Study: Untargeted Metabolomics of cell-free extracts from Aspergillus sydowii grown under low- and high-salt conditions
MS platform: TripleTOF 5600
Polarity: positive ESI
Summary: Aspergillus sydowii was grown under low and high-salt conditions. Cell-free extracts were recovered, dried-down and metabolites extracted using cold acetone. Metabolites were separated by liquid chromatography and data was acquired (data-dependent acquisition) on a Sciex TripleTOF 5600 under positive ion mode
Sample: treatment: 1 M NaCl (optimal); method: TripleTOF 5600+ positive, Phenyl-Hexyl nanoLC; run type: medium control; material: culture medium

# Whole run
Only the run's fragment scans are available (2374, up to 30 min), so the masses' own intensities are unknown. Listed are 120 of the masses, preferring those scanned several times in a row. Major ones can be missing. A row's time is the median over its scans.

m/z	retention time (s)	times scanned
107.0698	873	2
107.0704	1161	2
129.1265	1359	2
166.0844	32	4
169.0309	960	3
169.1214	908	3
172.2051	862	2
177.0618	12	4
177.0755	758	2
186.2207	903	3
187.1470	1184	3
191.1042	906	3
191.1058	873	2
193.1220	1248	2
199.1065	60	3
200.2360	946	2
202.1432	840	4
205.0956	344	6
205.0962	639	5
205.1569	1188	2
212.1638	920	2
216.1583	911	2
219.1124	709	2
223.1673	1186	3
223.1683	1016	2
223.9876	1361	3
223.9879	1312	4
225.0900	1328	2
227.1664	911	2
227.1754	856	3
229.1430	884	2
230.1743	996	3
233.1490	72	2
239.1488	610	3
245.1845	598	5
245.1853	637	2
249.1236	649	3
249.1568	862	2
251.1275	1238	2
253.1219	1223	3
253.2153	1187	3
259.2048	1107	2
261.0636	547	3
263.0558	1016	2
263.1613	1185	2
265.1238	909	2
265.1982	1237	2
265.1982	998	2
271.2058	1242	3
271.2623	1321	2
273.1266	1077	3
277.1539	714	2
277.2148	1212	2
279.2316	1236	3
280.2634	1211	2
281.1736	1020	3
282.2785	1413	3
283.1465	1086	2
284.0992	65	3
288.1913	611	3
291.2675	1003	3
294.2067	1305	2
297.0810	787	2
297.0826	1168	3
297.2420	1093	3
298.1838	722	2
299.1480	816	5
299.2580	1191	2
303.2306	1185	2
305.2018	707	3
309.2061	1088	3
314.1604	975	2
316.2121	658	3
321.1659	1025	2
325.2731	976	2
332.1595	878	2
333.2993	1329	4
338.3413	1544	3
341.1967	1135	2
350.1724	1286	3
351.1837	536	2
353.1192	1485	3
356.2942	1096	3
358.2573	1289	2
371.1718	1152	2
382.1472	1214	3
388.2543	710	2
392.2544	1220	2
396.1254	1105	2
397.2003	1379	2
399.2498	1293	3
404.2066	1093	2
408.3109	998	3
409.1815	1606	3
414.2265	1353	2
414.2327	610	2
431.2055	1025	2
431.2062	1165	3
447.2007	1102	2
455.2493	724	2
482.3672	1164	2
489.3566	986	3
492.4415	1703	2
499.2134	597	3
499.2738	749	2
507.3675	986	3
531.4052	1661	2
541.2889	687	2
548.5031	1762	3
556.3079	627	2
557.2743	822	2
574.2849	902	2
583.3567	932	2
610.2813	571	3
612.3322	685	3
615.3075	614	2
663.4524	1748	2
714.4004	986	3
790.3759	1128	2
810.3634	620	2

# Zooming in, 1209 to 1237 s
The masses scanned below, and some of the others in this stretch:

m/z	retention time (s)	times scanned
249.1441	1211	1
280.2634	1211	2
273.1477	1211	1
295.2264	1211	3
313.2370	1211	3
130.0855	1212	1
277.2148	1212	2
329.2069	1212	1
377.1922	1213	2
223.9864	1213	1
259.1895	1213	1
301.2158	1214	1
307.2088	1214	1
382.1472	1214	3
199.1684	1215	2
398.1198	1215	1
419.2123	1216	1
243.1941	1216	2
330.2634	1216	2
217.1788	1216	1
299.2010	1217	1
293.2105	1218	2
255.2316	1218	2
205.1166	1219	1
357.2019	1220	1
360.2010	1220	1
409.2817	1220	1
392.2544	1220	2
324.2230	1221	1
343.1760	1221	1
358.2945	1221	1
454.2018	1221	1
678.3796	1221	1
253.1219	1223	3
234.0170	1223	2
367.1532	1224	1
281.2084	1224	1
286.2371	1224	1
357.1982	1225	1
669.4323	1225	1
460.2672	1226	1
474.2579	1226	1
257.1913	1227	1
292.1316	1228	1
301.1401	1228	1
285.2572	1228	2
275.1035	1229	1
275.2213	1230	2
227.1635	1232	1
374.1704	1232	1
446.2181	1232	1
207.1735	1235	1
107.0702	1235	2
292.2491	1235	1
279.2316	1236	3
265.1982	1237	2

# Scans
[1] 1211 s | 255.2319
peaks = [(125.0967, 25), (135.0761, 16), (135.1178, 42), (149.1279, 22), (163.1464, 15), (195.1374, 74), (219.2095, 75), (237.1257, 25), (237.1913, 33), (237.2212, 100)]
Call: Composition C16H31O2+; not identified further. (p = 0.99).
Peaks:
125.0967: C8H13O+ (loss of C8H18O)
135.1178: C10H15+
219.2095: C16H27+ (loss of 2 H2O)
237.2212: C16H29O+ (loss of H2O)

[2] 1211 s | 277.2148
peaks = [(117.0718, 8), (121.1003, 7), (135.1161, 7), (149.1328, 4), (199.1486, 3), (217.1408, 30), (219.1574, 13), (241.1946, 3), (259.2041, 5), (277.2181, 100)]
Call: Neutral losses: H2O to 259.2041, 2 H2O to 241.1946.

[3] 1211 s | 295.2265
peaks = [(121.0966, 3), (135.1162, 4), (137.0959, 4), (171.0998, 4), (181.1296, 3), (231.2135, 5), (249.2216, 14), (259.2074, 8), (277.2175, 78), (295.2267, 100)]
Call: Composition C18H31O3+; not identified further. (p = 1.00).
Peaks:
135.1162: C10H15+ (loss of C8H16O3)
137.0959: C9H13O+ (loss of C9H18O2)
171.0998: C9H15O3+ (loss of C9H16)
231.2135: C17H27+ (loss of CH2O2 + H2O)
249.2216: C17H29O+ (loss of CH2O2)
259.2074: C18H27O+ (loss of 2 H2O)
277.2175: C18H29O2+ (loss of H2O)
295.2267: C18H31O3+ precursor

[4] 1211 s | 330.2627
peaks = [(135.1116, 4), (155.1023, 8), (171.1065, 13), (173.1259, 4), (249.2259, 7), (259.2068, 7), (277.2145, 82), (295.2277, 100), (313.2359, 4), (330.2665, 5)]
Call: Ion C18H36NO4+, likely [M+NH4]+ of C18H32O4; structure open. (p = 0.97).
Peaks:
259.2068: C18H27O+
277.2145: C18H29O2+ (loss of 2 H2O + NH3)
295.2277: C18H31O3+ (loss of H2O + NH3)
313.2359: C18H33O4+ (loss of NH3)
330.2665: C18H36NO4+ precursor

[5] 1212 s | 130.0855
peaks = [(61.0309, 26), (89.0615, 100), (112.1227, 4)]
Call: Composition C6H12NO2+; not identified further. (p = 1.00).
Peaks:
89.0615: C4H9O2+ (loss of C2H3N)

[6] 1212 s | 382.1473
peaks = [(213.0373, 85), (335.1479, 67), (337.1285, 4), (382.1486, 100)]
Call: Best ion formula, uncertain: C16H25NNaO8+. (p = 0.64).
Peaks:
337.1285: C15H22NaO7+ (loss of CH3NO)
382.1486: C16H25NNaO8+ precursor

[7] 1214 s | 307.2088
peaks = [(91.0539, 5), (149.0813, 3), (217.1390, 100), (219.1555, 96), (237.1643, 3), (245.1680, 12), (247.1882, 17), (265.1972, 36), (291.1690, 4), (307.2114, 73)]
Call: Neutral losses: C2H2O to 265.1972, C2H4O2 to 247.1882.

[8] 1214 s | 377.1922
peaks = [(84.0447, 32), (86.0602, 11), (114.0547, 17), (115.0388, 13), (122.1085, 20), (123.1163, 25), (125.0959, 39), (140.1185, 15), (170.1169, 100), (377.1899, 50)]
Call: Fragments with one fitting formula: 86.0602 C4H8NO+. Tentative formulas, best first: C16H29N2O8+ 0.12.

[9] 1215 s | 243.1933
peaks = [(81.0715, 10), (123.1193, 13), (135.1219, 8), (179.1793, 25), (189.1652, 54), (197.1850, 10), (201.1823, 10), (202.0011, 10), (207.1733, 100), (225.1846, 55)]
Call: Ion C14H27O3+, likely [M+H]+ of C14H26O3; structure open. (p = 0.94).
Peaks:
81.0715: C6H9+ (loss of C8H18O3)
179.1793: C13H23+ (loss of CH2O2 + H2O)
189.1652: C14H21+ (loss of 3 H2O)
207.1733: C14H23O+ (loss of 2 H2O)
225.1846: C14H25O2+ (loss of H2O)

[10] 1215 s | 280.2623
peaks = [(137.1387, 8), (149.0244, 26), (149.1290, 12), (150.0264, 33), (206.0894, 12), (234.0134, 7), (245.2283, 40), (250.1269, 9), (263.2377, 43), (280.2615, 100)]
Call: Best ion formula, uncertain: C18H34NO+.

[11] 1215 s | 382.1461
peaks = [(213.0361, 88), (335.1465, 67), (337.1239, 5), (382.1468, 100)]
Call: Best ion formula, uncertain: C16H25NNaO8+. (p = 0.64).
Peaks:
213.0361: C7H10NaO6+ (loss of C9H15NO2)
337.1239: C15H22NaO7+ (loss of CH3NO)
382.1468: C16H25NNaO8+ precursor

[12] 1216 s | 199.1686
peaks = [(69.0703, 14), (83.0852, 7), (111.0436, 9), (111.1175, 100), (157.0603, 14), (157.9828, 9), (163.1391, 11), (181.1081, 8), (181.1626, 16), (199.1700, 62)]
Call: Composition C12H23O2+; not identified further. A better scan would help confirm this. (p = 0.98).
Peaks:
69.0703: C5H9+ (loss of C7H14O2)
83.0852: C6H11+ (loss of C6H12O2)
111.1175: C8H15+ (loss of C4H8O2)
199.1700: C12H23O2+ precursor

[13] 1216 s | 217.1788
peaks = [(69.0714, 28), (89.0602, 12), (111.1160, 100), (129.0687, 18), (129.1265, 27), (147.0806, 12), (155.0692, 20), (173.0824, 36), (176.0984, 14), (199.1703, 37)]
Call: Ion C12H25O3+, likely [M+H]+ of C12H24O3; structure open. (p = 0.93).
Chance of each structure for C12H24O3 [M+H]+:
CC(C)C(=O)OCC(C)(C)C(O)C(C)C 19%
3-hydroxy-2,4,4-trimethylpentyl 2-methylpropanoate, CC(C)C(=O)OCC(C)C(O)C(C)(C)C 3%
Propanoic acid, 2-methyl-, 2-ethyl-3-hydroxyhexyl ester, CCCC(O)C(CC)COC(=O)C(C)C 3%
something else 75%
Peaks:
69.0714: C5H9+ (loss of C7H16O3)
111.1160: C8H15+ (loss of C4H10O3)
129.1265: C8H17O+ (loss of C4H8O2)
199.1703: C12H23O2+ (loss of H2O)

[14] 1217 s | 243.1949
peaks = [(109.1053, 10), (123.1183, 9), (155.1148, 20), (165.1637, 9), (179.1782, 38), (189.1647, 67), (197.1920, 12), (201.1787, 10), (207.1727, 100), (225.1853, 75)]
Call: Ion C14H27O3+, likely [M+H]+ of C14H26O3; structure open. (p = 0.91).
Peaks:
123.1183: C9H15+ (loss of C5H12O3)
165.1637: C12H21+ (loss of C2H6O3)
179.1782: C13H23+ (loss of CH2O2 + H2O)
189.1647: C14H21+ (loss of 3 H2O)
197.1920: C13H25O+ (loss of CH2O2)
207.1727: C14H23O+ (loss of 2 H2O)
225.1853: C14H25O2+ (loss of H2O)

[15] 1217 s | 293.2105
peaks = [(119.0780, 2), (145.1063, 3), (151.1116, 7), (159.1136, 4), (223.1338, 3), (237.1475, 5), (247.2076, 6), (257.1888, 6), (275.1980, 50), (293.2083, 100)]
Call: Ion C18H29O3+, likely [M+H]+ of C18H28O3; structure open. (p = 0.94).
Peaks:
151.1116: C10H15O+ (loss of C8H14O2)
223.1338: C13H19O3+ (loss of C5H10)
237.1475: C14H21O3+ (loss of C4H8)
247.2076: C17H27O+ (loss of CH2O2)
257.1888: C18H25O+ (loss of 2 H2O)
275.1980: C18H27O2+ (loss of H2O)
293.2083: C18H29O3+ precursor

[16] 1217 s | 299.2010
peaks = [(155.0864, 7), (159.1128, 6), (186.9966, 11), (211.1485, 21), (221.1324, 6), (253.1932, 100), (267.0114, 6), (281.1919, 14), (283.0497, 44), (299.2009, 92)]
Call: Composition C20H27O2+; not identified further. (p = 1.00).
Chance of each structure:
CC(C)c1ccc2c(c1)CC1OC(=O)C3(C)CCCC2(C)C13 as [M+H]+ 7%
CC(C)c1ccc2c(c1)C(O)CC1C(C)(C(=O)O)CCCC21C as [M+H-H2O]+ 3%
something else 90%
Peaks:
155.0864: C12H11+ (loss of C8H16O2)
211.1485: C16H19+ (loss of C4H8O2)
221.1324: C17H17+
253.1932: C19H25+ (loss of CH2O2)
281.1919: C20H25O+ (loss of H2O)
299.2009: C20H27O2+ precursor

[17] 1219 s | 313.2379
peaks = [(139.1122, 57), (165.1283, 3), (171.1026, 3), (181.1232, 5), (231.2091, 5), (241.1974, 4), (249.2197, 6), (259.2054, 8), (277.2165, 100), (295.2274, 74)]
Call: Best ion formula, uncertain: C18H33O4+. A better scan would help confirm this. (p = 0.80).
Peaks:
139.1122: C9H15O+ (loss of C9H18O3)
181.1232: C11H17O2+ (loss of C7H16O2)
231.2091: C17H27+
241.1974: C18H25+
249.2197: C17H29O+ (loss of CH2O2 + H2O)
259.2054: C18H27O+ (loss of 3 H2O)
277.2165: C18H29O2+ (loss of 2 H2O)
295.2274: C18H31O3+ (loss of H2O)

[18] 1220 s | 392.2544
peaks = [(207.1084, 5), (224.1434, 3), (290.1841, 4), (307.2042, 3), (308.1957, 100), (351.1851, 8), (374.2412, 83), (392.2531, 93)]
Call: Ion C21H34N3O4+, likely [M+H]+ of C21H33N3O4; structure open. (p = 0.99). Likely class: Benzene and substituted derivatives.
Chance of each structure for C21H33N3O4 [M+H]+:
CC(C)(C)C(=O)Nc1cc(NC(=O)C(C)(C)C)c(O)c(NC(=O)C(C)(C)C)c1 (in silico) 4%
CC(C)CC(=O)Nc1cc(NC(=O)CC(C)C)c(O)c(NC(=O)CC(C)C)c1 (in silico) 4%
CCCCC(=O)Nc1cc(NC(=O)CCCC)c(O)c(NC(=O)CCCC)c1 (in silico) 3%
something else 89%
Peaks:
308.1957: C16H26N3O3+ (loss of C5H8O)
374.2412: C21H32N3O3+ (loss of H2O)
392.2531: C21H34N3O4+ precursor

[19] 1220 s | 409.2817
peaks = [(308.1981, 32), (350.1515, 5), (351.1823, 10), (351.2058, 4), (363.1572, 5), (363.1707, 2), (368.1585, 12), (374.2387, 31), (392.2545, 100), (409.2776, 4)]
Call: Appears at about the same time as scan 18, and together they fit one molecule, C21H33N3O4, as [M+H]+ there and [M+NH4]+ here. So this ion is probably C21H37N4O4+.
Peaks:
308.1981: C16H26N3O3+ (loss of C5H11NO)
392.2545: C21H34N3O4+ (loss of NH3)
409.2776: C21H37N4O4+ precursor

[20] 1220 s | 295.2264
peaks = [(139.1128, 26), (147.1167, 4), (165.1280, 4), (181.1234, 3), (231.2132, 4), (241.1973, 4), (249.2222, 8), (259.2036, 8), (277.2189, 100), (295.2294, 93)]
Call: Composition C18H31O3+; not identified further. (p = 1.00).
Peaks:
139.1128: C9H15O+ (loss of C9H16O2)
165.1280: C11H17O+ (loss of C7H14O2)
231.2132: C17H27+ (loss of CH2O2 + H2O)
249.2222: C17H29O+ (loss of CH2O2)
259.2036: C18H27O+ (loss of 2 H2O)
277.2189: C18H29O2+ (loss of H2O)
295.2294: C18H31O3+ precursor

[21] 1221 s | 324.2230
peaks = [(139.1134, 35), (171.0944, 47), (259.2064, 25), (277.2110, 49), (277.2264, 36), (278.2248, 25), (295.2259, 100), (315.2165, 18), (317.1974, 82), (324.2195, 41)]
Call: Unassigned.

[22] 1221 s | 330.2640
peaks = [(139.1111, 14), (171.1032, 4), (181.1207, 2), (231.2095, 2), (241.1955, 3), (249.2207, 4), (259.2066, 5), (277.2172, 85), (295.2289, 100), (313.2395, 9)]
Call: Composition C18H36NO4+; not identified further. (p = 1.00).
Peaks:
139.1111: C9H15O+ (loss of C9H21NO3)
171.1032: C9H15O3+ (loss of C9H21NO)
259.2066: C18H27O+
277.2172: C18H29O2+ (loss of 2 H2O + NH3)
295.2289: C18H31O3+ (loss of H2O + NH3)
313.2395: C18H33O4+ (loss of NH3)

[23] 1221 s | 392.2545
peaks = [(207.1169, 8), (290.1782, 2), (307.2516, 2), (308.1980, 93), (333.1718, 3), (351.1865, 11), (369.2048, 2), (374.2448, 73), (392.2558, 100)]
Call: Ion C21H34N3O4+, likely [M+H]+ of C21H33N3O4; structure open. (p = 0.97). Likely class: Benzene and substituted derivatives.
Chance of each structure for C21H33N3O4 [M+H]+:
CC(C)(C)C(=O)Nc1cc(NC(=O)C(C)(C)C)c(O)c(NC(=O)C(C)(C)C)c1 (in silico) 4%
CC(C)CC(=O)Nc1cc(NC(=O)CC(C)C)c(O)c(NC(=O)CC(C)C)c1 (in silico) 4%
CCCCC(=O)Nc1cc(NC(=O)CCCC)c(O)c(NC(=O)CCCC)c1 (in silico) 3%
something else 89%
Peaks:
207.1169: C16H15+
374.2448: C21H32N3O3+ (loss of H2O)
392.2558: C21H34N3O4+ precursor

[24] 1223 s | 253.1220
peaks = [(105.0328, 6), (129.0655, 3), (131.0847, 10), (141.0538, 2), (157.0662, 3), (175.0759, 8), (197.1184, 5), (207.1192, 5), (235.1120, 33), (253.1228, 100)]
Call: Ion C17H17O2+, likely [M+H]+ of C17H16O2; structure open. (p = 0.96).
Chance of each structure for C17H16O2 [M+H]+:
2-methyl-1,4-diphenylbutane-1,4-dione, CC(CC(=O)c1ccccc1)C(=O)c1ccccc1 7%
1,5-diphenylpentane-1,5-dione, O=C(CCCC(=O)c1ccccc1)c1ccccc1 4%
something else 89%
Peaks:
105.0328: C7H5O+ (loss of C10H12O)
131.0847: C10H11+ (loss of C7H6O2)
157.0662: C11H9O+ (loss of C6H8O)
175.0759: C11H11O2+ (loss of C6H6)
207.1192: C16H15+ (loss of CH2O2)
235.1120: C17H15O+ (loss of H2O)
253.1228: C17H17O2+ precursor

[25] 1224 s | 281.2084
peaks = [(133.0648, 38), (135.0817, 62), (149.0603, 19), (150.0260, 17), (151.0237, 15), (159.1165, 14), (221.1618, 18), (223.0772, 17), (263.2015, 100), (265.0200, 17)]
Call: Tentative formulas, best first: C17H29O3+ 0.81. Assuming C17H29O3+: fragments: 263.2015 C17H27O2+, 149.0603 C9H9O2+, 135.0817 C9H11O+, 133.0648 C9H9O+.

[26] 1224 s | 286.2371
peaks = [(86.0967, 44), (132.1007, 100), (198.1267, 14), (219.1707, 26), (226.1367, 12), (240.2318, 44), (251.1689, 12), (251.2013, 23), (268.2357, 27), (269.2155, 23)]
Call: Ion C16H32NO3+, likely [M+H]+ of C16H31NO3; structure open. (p = 0.96). Likely class: Carboxylic acids and derivatives.
Chance of each structure for C16H31NO3 [M+H]+:
Leu-C10:0, CCCCCCCCCC(=O)NC(CC(C)C)C(=O)O 16%
2-(decanoylamino)-3-methylpentanoic acid, CCCCCCCCCC(=O)NC(C(=O)O)C(C)CC (in silico) 7%
2-(decanoylamino)hexanoic acid, CCCCCCCCCC(=O)NC(CCCC)C(=O)O 6%
something else 71%
Peaks:
86.0967: C5H12N+
132.1007: C6H14NO2+ (loss of C10H18O)
240.2318: C15H30NO+ (loss of CH2O2)
251.2013: C16H27O2+ (loss of H2O + NH3)

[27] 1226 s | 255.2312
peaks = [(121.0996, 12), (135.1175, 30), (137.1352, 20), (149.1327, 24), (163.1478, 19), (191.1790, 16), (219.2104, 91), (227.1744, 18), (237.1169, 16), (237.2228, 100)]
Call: Ion C16H31O2+, likely [M+H]+ of C16H30O2; structure open. (p = 0.85).
Peaks:
121.0996: C9H13+
135.1175: C10H15+
191.1790: C14H23+
219.2104: C16H27+ (loss of 2 H2O)
237.2228: C16H29O+ (loss of H2O)

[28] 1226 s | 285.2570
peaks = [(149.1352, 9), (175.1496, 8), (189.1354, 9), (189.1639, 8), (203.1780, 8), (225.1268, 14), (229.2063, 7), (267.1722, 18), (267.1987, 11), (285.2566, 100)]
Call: Unknown.

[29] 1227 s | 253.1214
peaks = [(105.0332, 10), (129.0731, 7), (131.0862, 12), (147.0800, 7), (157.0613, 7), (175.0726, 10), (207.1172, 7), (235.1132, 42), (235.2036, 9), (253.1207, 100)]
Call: Ion C17H17O2+, likely [M+H]+ of C17H16O2; structure open. (p = 0.97).
Chance of each structure for C17H16O2 [M+H]+:
2-methyl-1,4-diphenylbutane-1,4-dione, CC(CC(=O)c1ccccc1)C(=O)c1ccccc1 7%
1,5-diphenylpentane-1,5-dione, O=C(CCCC(=O)c1ccccc1)c1ccccc1 4%
something else 89%
Peaks:
105.0332: C7H5O+ (loss of C10H12O)
131.0862: C10H11+ (loss of C7H6O2)
147.0800: C10H11O+ (loss of C7H6O)
207.1172: C16H15+ (loss of CH2O2)
235.1132: C17H15O+ (loss of H2O)
253.1207: C17H17O2+ precursor

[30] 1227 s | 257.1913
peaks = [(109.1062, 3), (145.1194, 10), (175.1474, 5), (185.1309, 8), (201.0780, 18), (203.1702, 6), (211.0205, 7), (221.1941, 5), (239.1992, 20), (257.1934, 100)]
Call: Unassigned.

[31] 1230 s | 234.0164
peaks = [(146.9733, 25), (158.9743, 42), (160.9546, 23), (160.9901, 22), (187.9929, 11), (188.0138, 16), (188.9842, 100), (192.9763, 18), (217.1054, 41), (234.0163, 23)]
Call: Reads as inorganic or metal-containing ion. (p = 0.80)

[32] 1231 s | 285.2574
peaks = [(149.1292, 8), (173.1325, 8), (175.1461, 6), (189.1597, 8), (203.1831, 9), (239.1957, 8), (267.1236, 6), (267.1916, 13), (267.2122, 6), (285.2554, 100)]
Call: Best ion formula, uncertain: C21H33+.

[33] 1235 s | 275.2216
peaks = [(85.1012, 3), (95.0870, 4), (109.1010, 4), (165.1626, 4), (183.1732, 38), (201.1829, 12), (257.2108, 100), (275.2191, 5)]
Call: Composition C15H31O4+; not identified further. (p = 1.00). Likely class: Glycerolipids.
Peaks:
95.0870: C7H11+
165.1626: C12H21+
183.1732: C12H23O+ (loss of C3H8O3)
201.1829: C12H25O2+ (loss of C3H6O2)
257.2108: C15H29O3+ (loss of H2O)
275.2191: C15H31O4+ precursor

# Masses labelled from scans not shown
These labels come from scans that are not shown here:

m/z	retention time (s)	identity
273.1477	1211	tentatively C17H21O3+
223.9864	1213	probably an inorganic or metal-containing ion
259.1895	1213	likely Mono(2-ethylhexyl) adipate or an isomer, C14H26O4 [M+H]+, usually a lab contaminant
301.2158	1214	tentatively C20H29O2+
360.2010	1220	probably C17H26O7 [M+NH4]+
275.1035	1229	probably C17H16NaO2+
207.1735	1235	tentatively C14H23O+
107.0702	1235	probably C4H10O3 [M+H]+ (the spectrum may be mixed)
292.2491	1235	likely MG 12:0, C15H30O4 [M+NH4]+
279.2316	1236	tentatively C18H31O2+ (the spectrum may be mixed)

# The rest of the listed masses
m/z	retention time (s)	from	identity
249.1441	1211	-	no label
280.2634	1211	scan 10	tentatively C18H34NO+
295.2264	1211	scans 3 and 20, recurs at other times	C18H31O3+ (perhaps background, or a peak's tail)
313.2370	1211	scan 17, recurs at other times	tentatively C18H33O4+ (perhaps background, or a peak's tail)
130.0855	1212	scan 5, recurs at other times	C6H12NO2+ (perhaps background, or a peak's tail)
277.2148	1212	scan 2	no label
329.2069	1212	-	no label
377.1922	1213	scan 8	no label
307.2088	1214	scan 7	no label
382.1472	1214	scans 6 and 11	tentatively C16H25NNaO8+
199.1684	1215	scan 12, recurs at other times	probably C12H23O2+ (perhaps background, or a peak's tail)
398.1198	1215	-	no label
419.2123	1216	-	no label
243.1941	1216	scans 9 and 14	probably C14H26O3 [M+H]+
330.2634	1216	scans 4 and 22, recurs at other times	probably C18H32O4 [M+NH4]+ (perhaps background, or a peak's tail)
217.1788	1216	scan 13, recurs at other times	probably C12H24O3 [M+H]+ (perhaps background, or a peak's tail)
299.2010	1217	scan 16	C20H27O2+
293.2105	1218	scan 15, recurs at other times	probably C18H28O3 [M+H]+ (perhaps background, or a peak's tail)
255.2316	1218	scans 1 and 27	probably C16H30O2 [M+H]+
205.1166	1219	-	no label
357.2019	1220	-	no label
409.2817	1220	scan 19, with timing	probably [M+NH4]+ of the molecule that gives 392.2544 (C21H33N3O4)
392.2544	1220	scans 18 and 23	probably C21H33N3O4 [M+H]+
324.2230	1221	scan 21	no label
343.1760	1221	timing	probably [M+H]+ of the molecule that gives 360.2010 (C17H26O7)
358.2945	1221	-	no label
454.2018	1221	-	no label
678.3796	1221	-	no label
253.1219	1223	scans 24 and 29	probably C17H16O2 [M+H]+
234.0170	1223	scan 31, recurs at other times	probably an inorganic or metal-containing ion (perhaps background, or a peak's tail)
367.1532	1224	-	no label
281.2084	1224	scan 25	no label
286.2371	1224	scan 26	probably C16H31NO3 [M+H]+
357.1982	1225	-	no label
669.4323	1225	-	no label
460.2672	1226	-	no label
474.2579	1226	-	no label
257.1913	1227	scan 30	no label
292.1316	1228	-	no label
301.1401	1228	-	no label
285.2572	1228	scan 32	tentatively C21H33+
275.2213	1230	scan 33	C15H31O4+
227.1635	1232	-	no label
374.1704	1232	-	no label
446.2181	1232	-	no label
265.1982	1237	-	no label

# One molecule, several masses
- At 1220 s, 2 masses probably come from one molecule, C17H26O7: 360.2010 [M+NH4]+ and 343.1760 [M+H]+.
- At 1220 s, 2 masses probably come from one molecule, C21H33N3O4: 392.2544 [M+H]+ and 409.2817 [M+NH4]+.